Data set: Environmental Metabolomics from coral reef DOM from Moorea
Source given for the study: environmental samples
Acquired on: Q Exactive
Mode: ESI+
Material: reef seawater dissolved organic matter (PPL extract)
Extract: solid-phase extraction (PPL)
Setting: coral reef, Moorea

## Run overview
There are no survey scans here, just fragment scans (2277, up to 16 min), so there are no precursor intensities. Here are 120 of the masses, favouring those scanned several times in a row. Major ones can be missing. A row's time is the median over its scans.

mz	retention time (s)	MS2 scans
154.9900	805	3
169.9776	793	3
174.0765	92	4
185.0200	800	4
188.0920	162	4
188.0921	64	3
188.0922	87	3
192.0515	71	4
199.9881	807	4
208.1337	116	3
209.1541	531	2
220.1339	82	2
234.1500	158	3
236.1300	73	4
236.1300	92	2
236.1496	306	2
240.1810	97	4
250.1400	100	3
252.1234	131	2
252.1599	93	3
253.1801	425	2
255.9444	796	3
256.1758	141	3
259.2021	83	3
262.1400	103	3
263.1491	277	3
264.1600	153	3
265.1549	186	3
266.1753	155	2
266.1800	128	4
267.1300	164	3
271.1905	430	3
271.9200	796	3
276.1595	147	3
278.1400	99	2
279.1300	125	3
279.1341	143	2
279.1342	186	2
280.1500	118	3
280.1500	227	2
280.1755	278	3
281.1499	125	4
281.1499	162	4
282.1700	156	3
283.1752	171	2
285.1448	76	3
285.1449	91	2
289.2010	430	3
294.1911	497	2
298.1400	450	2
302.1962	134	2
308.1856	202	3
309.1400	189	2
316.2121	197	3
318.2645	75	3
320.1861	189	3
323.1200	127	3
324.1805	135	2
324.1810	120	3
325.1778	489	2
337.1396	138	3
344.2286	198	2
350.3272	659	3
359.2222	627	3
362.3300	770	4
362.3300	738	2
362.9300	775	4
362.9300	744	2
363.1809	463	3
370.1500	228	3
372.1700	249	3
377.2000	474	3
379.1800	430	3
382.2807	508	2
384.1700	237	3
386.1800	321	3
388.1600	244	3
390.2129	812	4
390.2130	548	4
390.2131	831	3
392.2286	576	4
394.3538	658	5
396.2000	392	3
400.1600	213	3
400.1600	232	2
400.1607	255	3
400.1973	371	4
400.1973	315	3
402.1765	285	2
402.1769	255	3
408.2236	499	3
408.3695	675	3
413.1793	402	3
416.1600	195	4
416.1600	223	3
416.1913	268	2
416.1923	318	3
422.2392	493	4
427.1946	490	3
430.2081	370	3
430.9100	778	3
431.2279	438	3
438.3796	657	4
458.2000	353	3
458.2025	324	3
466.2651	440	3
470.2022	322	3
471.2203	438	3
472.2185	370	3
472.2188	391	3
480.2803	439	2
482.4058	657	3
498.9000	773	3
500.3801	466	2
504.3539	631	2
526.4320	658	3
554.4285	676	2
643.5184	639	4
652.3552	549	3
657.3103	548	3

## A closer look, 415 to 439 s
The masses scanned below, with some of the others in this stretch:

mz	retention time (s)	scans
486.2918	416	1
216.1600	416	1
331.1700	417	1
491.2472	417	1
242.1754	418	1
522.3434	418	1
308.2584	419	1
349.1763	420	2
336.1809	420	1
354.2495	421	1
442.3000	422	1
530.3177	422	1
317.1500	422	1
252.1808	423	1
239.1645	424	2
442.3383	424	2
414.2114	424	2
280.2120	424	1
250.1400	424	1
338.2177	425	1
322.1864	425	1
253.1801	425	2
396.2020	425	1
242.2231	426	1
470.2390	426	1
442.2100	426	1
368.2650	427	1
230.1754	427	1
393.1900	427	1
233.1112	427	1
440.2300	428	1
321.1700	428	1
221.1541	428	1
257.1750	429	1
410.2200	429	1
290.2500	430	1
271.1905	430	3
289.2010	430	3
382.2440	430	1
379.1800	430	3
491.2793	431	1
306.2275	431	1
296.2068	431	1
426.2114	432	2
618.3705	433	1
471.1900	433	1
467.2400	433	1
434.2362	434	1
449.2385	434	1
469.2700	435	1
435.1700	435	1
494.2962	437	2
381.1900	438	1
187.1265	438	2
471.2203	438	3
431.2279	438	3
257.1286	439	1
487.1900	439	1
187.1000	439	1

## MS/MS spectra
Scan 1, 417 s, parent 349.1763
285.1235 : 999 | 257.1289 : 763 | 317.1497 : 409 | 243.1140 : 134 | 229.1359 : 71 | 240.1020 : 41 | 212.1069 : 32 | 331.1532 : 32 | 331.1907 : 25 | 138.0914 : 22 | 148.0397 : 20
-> Ion C18H25N2O5+, likely [M+H]+ of C18H24N2O5; structure open.
Fragment ions:
  240.1020 C15H14NO2+
  243.1140 C14H15N2O2+
  257.1289 C15H17N2O2+
  285.1235 C16H17N2O3+
  317.1497 C17H21N2O4+

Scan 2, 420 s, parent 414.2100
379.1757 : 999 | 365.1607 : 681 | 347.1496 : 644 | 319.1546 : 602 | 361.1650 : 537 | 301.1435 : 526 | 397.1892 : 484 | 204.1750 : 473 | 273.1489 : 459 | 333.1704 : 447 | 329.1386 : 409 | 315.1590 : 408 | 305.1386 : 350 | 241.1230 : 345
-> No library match. No formula scored well.

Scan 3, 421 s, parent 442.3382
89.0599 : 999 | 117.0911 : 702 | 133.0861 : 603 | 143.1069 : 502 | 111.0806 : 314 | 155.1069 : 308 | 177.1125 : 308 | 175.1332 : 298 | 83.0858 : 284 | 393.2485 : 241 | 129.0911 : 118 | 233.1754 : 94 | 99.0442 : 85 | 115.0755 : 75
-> Ion C21H48NO8+, likely [M+NH4]+ of C21H44O8; structure open.
Fragment ions:
  83.0858 C6H11+
  89.0599 C4H9O2+
  99.0442 C5H7O2+
  111.0806 C7H11O+
  115.0755 C6H11O2+
  117.0911 C6H13O2+
  129.0911 C7H13O2+
  133.0861 C6H13O3+
  143.1069 C8H15O2+
  155.1069 C9H15O2+
  175.1332 C9H19O3+
  177.1125 C8H17O4+
  233.1754 C12H25O4+

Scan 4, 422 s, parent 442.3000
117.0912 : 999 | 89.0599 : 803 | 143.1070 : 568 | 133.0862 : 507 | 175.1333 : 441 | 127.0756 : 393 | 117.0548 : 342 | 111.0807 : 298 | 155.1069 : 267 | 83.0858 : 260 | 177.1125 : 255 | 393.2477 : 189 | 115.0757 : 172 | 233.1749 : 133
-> Ion C20H44NO9+, likely [M+NH4]+ of C20H40O9; structure open.
Fragment ions:
  83.0858 C6H11+
  89.0599 C4H9O2+
  111.0807 C7H11O+
  115.0757 C6H11O2+
  117.0548 C5H9O3+
  117.0912 C6H13O2+
  127.0756 C7H11O2+
  133.0862 C6H13O3+
  143.1070 C8H15O2+
  155.1069 C9H15O2+
  175.1333 C9H19O3+
  177.1125 C8H17O4+
  233.1749 C12H25O4+
  393.2477 C19H37O8+

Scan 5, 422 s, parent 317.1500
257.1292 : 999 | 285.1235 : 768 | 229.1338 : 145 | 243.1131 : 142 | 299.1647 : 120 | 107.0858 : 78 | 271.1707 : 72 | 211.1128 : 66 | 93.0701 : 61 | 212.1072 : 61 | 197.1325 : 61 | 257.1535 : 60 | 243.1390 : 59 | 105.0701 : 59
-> Ion C17H21N2O4+, likely [M+H]+ of C17H20N2O4; structure open.
Fragment ions:
  93.0701 C7H9+
  105.0701 C8H9+
  107.0858 C8H11+
  197.1325 C15H17+
  211.1128 C15H15O+
  212.1072 C14H14NO+
  229.1338 C14H17N2O+
  243.1131 C14H15N2O2+
  243.1390 C16H19O2+
  257.1292 C15H17N2O2+
  285.1235 C16H17N2O3+

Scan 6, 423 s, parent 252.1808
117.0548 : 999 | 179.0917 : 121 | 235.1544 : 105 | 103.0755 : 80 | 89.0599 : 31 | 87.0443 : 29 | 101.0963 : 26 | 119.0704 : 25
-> The ion is C11H26NO5+. Likely class: Carboxylic acids and derivatives.
Fragment ions:
  103.0755 C5H11O2+
  117.0548 C5H9O3+
  179.0917 C7H15O5+
  235.1544 C11H23O5+

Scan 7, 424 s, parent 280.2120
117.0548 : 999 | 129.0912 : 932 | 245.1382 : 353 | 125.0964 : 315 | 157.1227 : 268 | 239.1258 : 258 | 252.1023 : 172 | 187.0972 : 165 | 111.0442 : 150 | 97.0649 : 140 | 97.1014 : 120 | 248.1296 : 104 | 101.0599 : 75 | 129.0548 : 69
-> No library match. No formula scored well.

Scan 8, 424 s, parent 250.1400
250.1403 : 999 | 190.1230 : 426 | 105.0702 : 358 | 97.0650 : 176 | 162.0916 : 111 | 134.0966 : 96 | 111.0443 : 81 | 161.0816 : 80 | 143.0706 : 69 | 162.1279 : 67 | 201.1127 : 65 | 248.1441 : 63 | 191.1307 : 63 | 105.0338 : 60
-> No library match. No formula scored well. Small ions: 143.0706 C7H11O3+, 111.0443 C6H7O2+, 97.0650 C6H9O+.

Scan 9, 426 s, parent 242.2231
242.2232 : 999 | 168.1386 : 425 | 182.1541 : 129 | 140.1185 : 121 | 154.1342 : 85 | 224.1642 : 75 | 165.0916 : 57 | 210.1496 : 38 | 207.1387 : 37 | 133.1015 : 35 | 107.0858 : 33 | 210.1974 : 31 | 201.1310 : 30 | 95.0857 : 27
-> Tentative composition C13H28N3O+.
Fragment ions:
  95.0857 C7H11+
  107.0858 C8H11+
  133.1015 C10H13+
  140.1185 C7H14N3+
  154.1342 C8H16N3+
  168.1386 C10H18NO+
  182.1541 C11H20NO+
  210.1974 C12H24N3+
  242.2232 C13H28N3O+ precursor

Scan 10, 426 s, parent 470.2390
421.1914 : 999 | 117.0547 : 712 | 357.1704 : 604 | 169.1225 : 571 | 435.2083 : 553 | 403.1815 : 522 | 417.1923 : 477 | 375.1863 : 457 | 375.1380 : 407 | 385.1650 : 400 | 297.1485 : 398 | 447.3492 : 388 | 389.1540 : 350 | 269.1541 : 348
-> Tentative composition C23H36NO9+.
Fragment ions:
  117.0547 C5H9O3+
  169.1225 C10H17O2+
  357.1704 C21H25O5+
  385.1650 C22H25O6+
  417.1923 C23H29O7+

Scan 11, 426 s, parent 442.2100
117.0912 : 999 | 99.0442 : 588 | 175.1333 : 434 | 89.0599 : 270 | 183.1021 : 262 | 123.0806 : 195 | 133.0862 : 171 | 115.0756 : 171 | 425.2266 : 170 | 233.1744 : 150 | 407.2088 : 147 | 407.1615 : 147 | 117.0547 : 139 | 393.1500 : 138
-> Ion C21H32NO9+, likely [M+NH4]+ of C21H28O9; structure open. This scan alone may not settle the call.
Fragment ions:
  89.0599 C4H9O2+
  99.0442 C5H7O2+
  115.0756 C6H11O2+
  117.0547 C5H9O3+
  117.0912 C6H13O2+
  123.0806 C8H11O+
  133.0862 C6H13O3+
  175.1333 C9H19O3+
  183.1021 C10H15O3+
  233.1744 C12H25O4+

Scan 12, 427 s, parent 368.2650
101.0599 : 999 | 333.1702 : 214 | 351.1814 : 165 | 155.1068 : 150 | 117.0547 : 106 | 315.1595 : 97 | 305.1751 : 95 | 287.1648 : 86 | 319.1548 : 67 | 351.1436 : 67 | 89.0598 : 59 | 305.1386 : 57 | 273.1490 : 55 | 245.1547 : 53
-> Ion C17H38NO7+, likely [M+NH4]+ of C17H34O7; structure open.
Fragment ions:
  89.0598 C4H9O2+
  101.0599 C5H9O2+
  117.0547 C5H9O3+
  155.1068 C9H15O2+

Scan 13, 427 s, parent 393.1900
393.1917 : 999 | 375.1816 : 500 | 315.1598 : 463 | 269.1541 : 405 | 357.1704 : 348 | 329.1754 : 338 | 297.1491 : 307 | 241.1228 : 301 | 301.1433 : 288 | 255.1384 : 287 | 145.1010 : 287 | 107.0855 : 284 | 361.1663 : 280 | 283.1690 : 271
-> Ion C21H29O7+, likely [M+H]+ of C21H28O7; structure open.
Fragment ions:
  107.0855 C8H11+
  145.1010 C11H13+
  241.1228 C16H17O2+
  255.1384 C17H19O2+
  269.1541 C18H21O2+
  283.1690 C19H23O2+
  297.1491 C19H21O3+
  301.1433 C18H21O4+
  315.1598 C19H23O4+
  329.1754 C20H25O4+
  357.1704 C21H25O5+
  361.1663 C20H25O6+
  375.1816 C21H27O6+
  393.1917 C21H29O7+ precursor

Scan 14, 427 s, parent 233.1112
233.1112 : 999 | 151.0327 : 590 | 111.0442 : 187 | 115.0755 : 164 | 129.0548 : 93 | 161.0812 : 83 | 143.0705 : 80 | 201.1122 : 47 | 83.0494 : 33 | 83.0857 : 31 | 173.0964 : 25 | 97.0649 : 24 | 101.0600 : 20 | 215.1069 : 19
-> The ion is C13H17N2S+. This scan alone may not settle the call.

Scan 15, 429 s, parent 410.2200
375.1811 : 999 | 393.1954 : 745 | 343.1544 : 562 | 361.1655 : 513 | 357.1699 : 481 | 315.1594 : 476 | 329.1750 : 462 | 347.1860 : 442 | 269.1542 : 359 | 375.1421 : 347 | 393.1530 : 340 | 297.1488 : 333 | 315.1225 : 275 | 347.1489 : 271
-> Ion C21H32NO7+, likely [M+NH4]+ of C21H28O7; structure open.
Fragment ions:
  269.1542 C18H21O2+
  297.1488 C19H21O3+
  315.1225 C18H19O5+
  315.1594 C19H23O4+
  329.1750 C20H25O4+
  343.1544 C20H23O5+
  347.1489 C19H23O6+
  347.1860 C20H27O5+
  357.1699 C21H25O5+
  361.1655 C20H25O6+
  375.1811 C21H27O6+

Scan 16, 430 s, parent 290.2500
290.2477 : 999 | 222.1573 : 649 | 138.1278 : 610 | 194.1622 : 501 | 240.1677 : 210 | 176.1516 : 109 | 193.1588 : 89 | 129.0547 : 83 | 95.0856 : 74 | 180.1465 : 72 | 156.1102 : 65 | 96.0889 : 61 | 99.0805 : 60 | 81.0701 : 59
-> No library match. No formula scored well. Small ions: 81.0701 C6H9+.

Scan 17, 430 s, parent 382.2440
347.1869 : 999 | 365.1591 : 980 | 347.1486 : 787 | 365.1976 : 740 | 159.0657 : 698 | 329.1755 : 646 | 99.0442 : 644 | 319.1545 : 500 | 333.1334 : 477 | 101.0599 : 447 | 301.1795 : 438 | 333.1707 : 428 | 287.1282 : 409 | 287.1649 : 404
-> The ion is C17H36NO8+. This scan alone may not settle the call. Some main peaks are unassigned, so the spectrum may be mixed.

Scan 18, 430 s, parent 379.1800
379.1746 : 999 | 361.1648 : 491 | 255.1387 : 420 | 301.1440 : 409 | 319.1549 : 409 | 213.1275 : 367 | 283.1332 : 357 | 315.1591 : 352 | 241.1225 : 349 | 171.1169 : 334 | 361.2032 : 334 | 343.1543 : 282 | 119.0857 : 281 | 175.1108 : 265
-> Likely calcium adduct ion: CaC16H34NO4Cl+.

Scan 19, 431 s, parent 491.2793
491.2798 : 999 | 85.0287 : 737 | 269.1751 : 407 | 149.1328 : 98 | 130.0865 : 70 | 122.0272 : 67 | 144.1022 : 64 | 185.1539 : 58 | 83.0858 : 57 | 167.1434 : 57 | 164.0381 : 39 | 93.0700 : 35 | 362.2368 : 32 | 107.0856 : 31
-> Tentative composition C23H43N2O7S+.
Fragment ions:
  83.0858 C6H11+
  85.0287 C4H5O2+
  93.0700 C7H9+
  107.0856 C8H11+
  122.0272 C3H8NO2S+
  130.0865 C6H12NO2+
  144.1022 C7H14NO2+
  149.1328 C11H17+
  164.0381 C5H10NO3S+
  167.1434 C11H19O+
  185.1539 C11H21O2+
  269.1751 C15H25O4+
  362.2368 C18H36NO4S+
  491.2798 C23H43N2O7S+ precursor

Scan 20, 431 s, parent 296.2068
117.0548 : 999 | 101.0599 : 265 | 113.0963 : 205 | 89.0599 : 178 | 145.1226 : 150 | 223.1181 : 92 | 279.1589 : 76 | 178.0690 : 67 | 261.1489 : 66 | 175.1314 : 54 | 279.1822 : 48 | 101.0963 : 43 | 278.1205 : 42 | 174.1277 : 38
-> Ion C13H30NO6+, likely [M+NH4]+ of C13H26O6; structure open.
Fragment ions:
  89.0599 C4H9O2+
  101.0599 C5H9O2+
  101.0963 C6H13O+
  113.0963 C7H13O+
  117.0548 C5H9O3+
  145.1226 C8H17O2+
  223.1181 C9H19O6+
Candidates for C13H26O6 [M+NH4]+, with the chance of each:
  methyl 2-[2-[2-(2-butoxyethoxy)ethoxy]ethoxy]acetate, CCCCOCCOCCOCCOCC(=O)OC, p=44%
  3-[2-[2-(2-butoxyethoxy)ethoxy]ethoxy]propanoic acid, CCCCOCCOCCOCCOCCC(=O)O, p=3%
  something else, p=53%

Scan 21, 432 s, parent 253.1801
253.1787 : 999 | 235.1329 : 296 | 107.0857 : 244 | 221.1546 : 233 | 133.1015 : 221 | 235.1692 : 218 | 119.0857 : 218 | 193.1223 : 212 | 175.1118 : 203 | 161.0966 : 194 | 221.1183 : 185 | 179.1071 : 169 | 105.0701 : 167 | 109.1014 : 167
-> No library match. No formula scored well. Mass differences fit H2O to 235.1692, CH4O to 221.1546. Small ions: 133.1015 C10H13+, 119.0857 C9H11+, 109.1014 C8H13+, 107.0857 C8H11+, 105.0701 C8H9+.

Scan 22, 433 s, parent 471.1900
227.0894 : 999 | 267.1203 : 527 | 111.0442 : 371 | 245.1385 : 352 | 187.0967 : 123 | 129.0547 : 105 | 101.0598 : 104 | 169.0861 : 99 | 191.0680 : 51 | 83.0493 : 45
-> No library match. Tentative formulas, best first: C26H28N2NaO5+, score 0.22. Small ions: 129.0547 C6H9O3+, 111.0442 C6H7O2+, 101.0598 C5H9O2+.

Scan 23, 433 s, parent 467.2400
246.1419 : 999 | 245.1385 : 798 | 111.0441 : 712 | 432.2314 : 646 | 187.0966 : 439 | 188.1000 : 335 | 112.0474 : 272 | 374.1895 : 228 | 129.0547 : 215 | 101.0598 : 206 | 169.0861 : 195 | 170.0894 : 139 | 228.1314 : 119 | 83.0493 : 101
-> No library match. No formula scored well. Small ions: 129.0547 C6H9O3+, 111.0441 C6H7O2+, 101.0598 C5H9O2+, 83.0493 C5H7O+.

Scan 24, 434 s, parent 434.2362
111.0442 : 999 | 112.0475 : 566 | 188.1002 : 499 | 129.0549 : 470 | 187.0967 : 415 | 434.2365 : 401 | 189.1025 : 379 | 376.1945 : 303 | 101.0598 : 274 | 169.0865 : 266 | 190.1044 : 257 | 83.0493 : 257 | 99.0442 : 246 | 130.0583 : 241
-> Tentative composition C18H37NNaO9+. Another ion of the same compound would help confirm this.
Fragment ions:
  83.0493 C5H7O+
  99.0442 C5H7O2+
  101.0598 C5H9O2+
  111.0442 C6H7O2+
  129.0549 C6H9O3+
  169.0865 C9H13O3+
  187.0967 C9H15O4+
  376.1945 C15H31NNaO8+
  434.2365 C18H37NNaO9+ precursor

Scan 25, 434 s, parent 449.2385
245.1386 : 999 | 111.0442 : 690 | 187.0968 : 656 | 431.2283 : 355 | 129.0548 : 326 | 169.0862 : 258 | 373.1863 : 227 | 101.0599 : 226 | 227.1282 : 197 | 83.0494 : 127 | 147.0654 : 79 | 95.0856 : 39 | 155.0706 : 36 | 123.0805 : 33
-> Ion C21H37O10+, likely [M+H]+ of C21H36O10; structure open.
Fragment ions:
  83.0494 C5H7O+
  101.0599 C5H9O2+
  111.0442 C6H7O2+
  129.0548 C6H9O3+
  147.0654 C6H11O4+
  169.0862 C9H13O3+
  187.0968 C9H15O4+
  227.1282 C12H19O4+
  245.1386 C12H21O5+
  373.1863 C18H29O8+
  431.2283 C21H35O9+

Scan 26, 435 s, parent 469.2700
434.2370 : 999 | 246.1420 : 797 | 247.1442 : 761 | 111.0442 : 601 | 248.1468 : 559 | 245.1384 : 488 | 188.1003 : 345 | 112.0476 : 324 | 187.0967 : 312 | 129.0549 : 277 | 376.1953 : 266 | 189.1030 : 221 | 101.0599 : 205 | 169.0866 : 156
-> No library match. No formula scored well. Small ions: 169.0866 C9H13O3+, 129.0549 C6H9O3+, 111.0442 C6H7O2+, 101.0599 C5H9O2+.

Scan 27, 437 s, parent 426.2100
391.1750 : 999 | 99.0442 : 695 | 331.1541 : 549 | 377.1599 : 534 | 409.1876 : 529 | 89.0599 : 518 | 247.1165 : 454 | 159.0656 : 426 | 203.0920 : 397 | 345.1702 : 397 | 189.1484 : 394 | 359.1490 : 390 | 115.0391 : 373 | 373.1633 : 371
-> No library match. Tentative formulas, best first: C19H33NNaO8+, score 0.09. Small ions: 159.0656 C7H11O4+, 115.0391 C5H7O3+, 99.0442 C5H7O2+, 89.0599 C4H9O2+. Often a marker: 89.0599 (polyethylene glycol unit); isomers are possible.

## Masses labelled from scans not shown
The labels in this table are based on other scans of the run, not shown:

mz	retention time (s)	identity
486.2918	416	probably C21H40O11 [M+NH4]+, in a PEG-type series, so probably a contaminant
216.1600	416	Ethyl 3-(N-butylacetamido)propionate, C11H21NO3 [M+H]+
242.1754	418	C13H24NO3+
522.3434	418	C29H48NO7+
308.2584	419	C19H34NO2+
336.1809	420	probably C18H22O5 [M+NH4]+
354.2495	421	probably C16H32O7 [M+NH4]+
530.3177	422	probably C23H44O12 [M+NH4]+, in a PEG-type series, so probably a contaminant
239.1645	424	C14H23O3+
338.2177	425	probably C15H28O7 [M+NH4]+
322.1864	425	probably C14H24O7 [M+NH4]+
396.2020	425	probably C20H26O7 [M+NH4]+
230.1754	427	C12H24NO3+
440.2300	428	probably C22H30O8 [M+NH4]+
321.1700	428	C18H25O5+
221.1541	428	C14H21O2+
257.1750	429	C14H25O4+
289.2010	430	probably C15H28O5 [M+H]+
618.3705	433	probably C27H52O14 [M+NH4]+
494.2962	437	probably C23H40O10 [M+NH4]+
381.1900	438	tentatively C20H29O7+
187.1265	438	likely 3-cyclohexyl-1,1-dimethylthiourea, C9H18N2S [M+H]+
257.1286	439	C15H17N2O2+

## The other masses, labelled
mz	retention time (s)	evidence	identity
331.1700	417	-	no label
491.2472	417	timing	probably [M+Na]+ of the molecule that gives 486.2918 (C21H40O11), in a PEG-type series, so probably a contaminant
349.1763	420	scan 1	probably C18H24N2O5 [M+H]+
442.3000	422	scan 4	probably C20H40O9 [M+NH4]+
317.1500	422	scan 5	probably C17H20N2O4 [M+H]+
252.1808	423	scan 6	C11H26NO5+
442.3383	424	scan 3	probably C21H44O8 [M+NH4]+
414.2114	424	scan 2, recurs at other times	no label (perhaps background, or a peak's tail)
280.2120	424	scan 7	no label
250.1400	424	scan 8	no label
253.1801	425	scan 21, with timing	probably [M+H-2H2O]+ of the molecule that gives 289.2010 (C15H28O5)
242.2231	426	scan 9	tentatively C13H28N3O+
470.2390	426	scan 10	tentatively C23H36NO9+
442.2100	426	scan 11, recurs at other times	probably C21H28O9 [M+NH4]+ (perhaps background, or a peak's tail)
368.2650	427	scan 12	probably C17H34O7 [M+NH4]+
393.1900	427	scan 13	probably C21H28O7 [M+H]+
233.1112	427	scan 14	probably C13H17N2S+
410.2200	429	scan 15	probably C21H28O7 [M+NH4]+
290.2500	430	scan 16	no label
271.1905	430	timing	probably [M+H-H2O]+ of the molecule that gives 289.2010 (C15H28O5)
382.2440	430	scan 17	probably C17H36NO8+ (the spectrum may be mixed)
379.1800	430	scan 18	probably a calcium adduct ion
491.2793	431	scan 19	tentatively C23H43N2O7S+
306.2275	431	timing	probably [M+NH4]+ of the molecule that gives 289.2010 (C15H28O5)
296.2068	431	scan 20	probably C13H26O6 [M+NH4]+
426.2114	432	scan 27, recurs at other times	no label (perhaps background, or a peak's tail)
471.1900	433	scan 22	no label
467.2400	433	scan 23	no label
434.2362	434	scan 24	tentatively C18H37NNaO9+
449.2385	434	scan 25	probably C21H36O10 [M+H]+
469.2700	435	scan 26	no label
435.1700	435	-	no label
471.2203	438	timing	probably [M+Na]+ of the molecule that gives 449.2385 (C21H36O10)
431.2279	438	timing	probably [M+H-H2O]+ of the molecule that gives 449.2385 (C21H36O10)
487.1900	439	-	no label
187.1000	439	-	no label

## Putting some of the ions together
- At 416 s, 2 masses probably come from one molecule, C21H40O11, in a PEG-type series, so probably a contaminant: 486.2918 [M+NH4]+ and 491.2472 [M+Na]+.
- At 430 s, 4 masses probably come from one molecule, C15H28O5: 289.2010 [M+H]+, 306.2275 [M+NH4]+, 271.1905 [M+H-H2O]+ and 253.1801 [M+H-2H2O]+.
- At 434 s, 3 masses probably come from one molecule, C21H36O10: 449.2385 [M+H]+, 471.2203 [M+Na]+ and 431.2279 [M+H-H2O]+.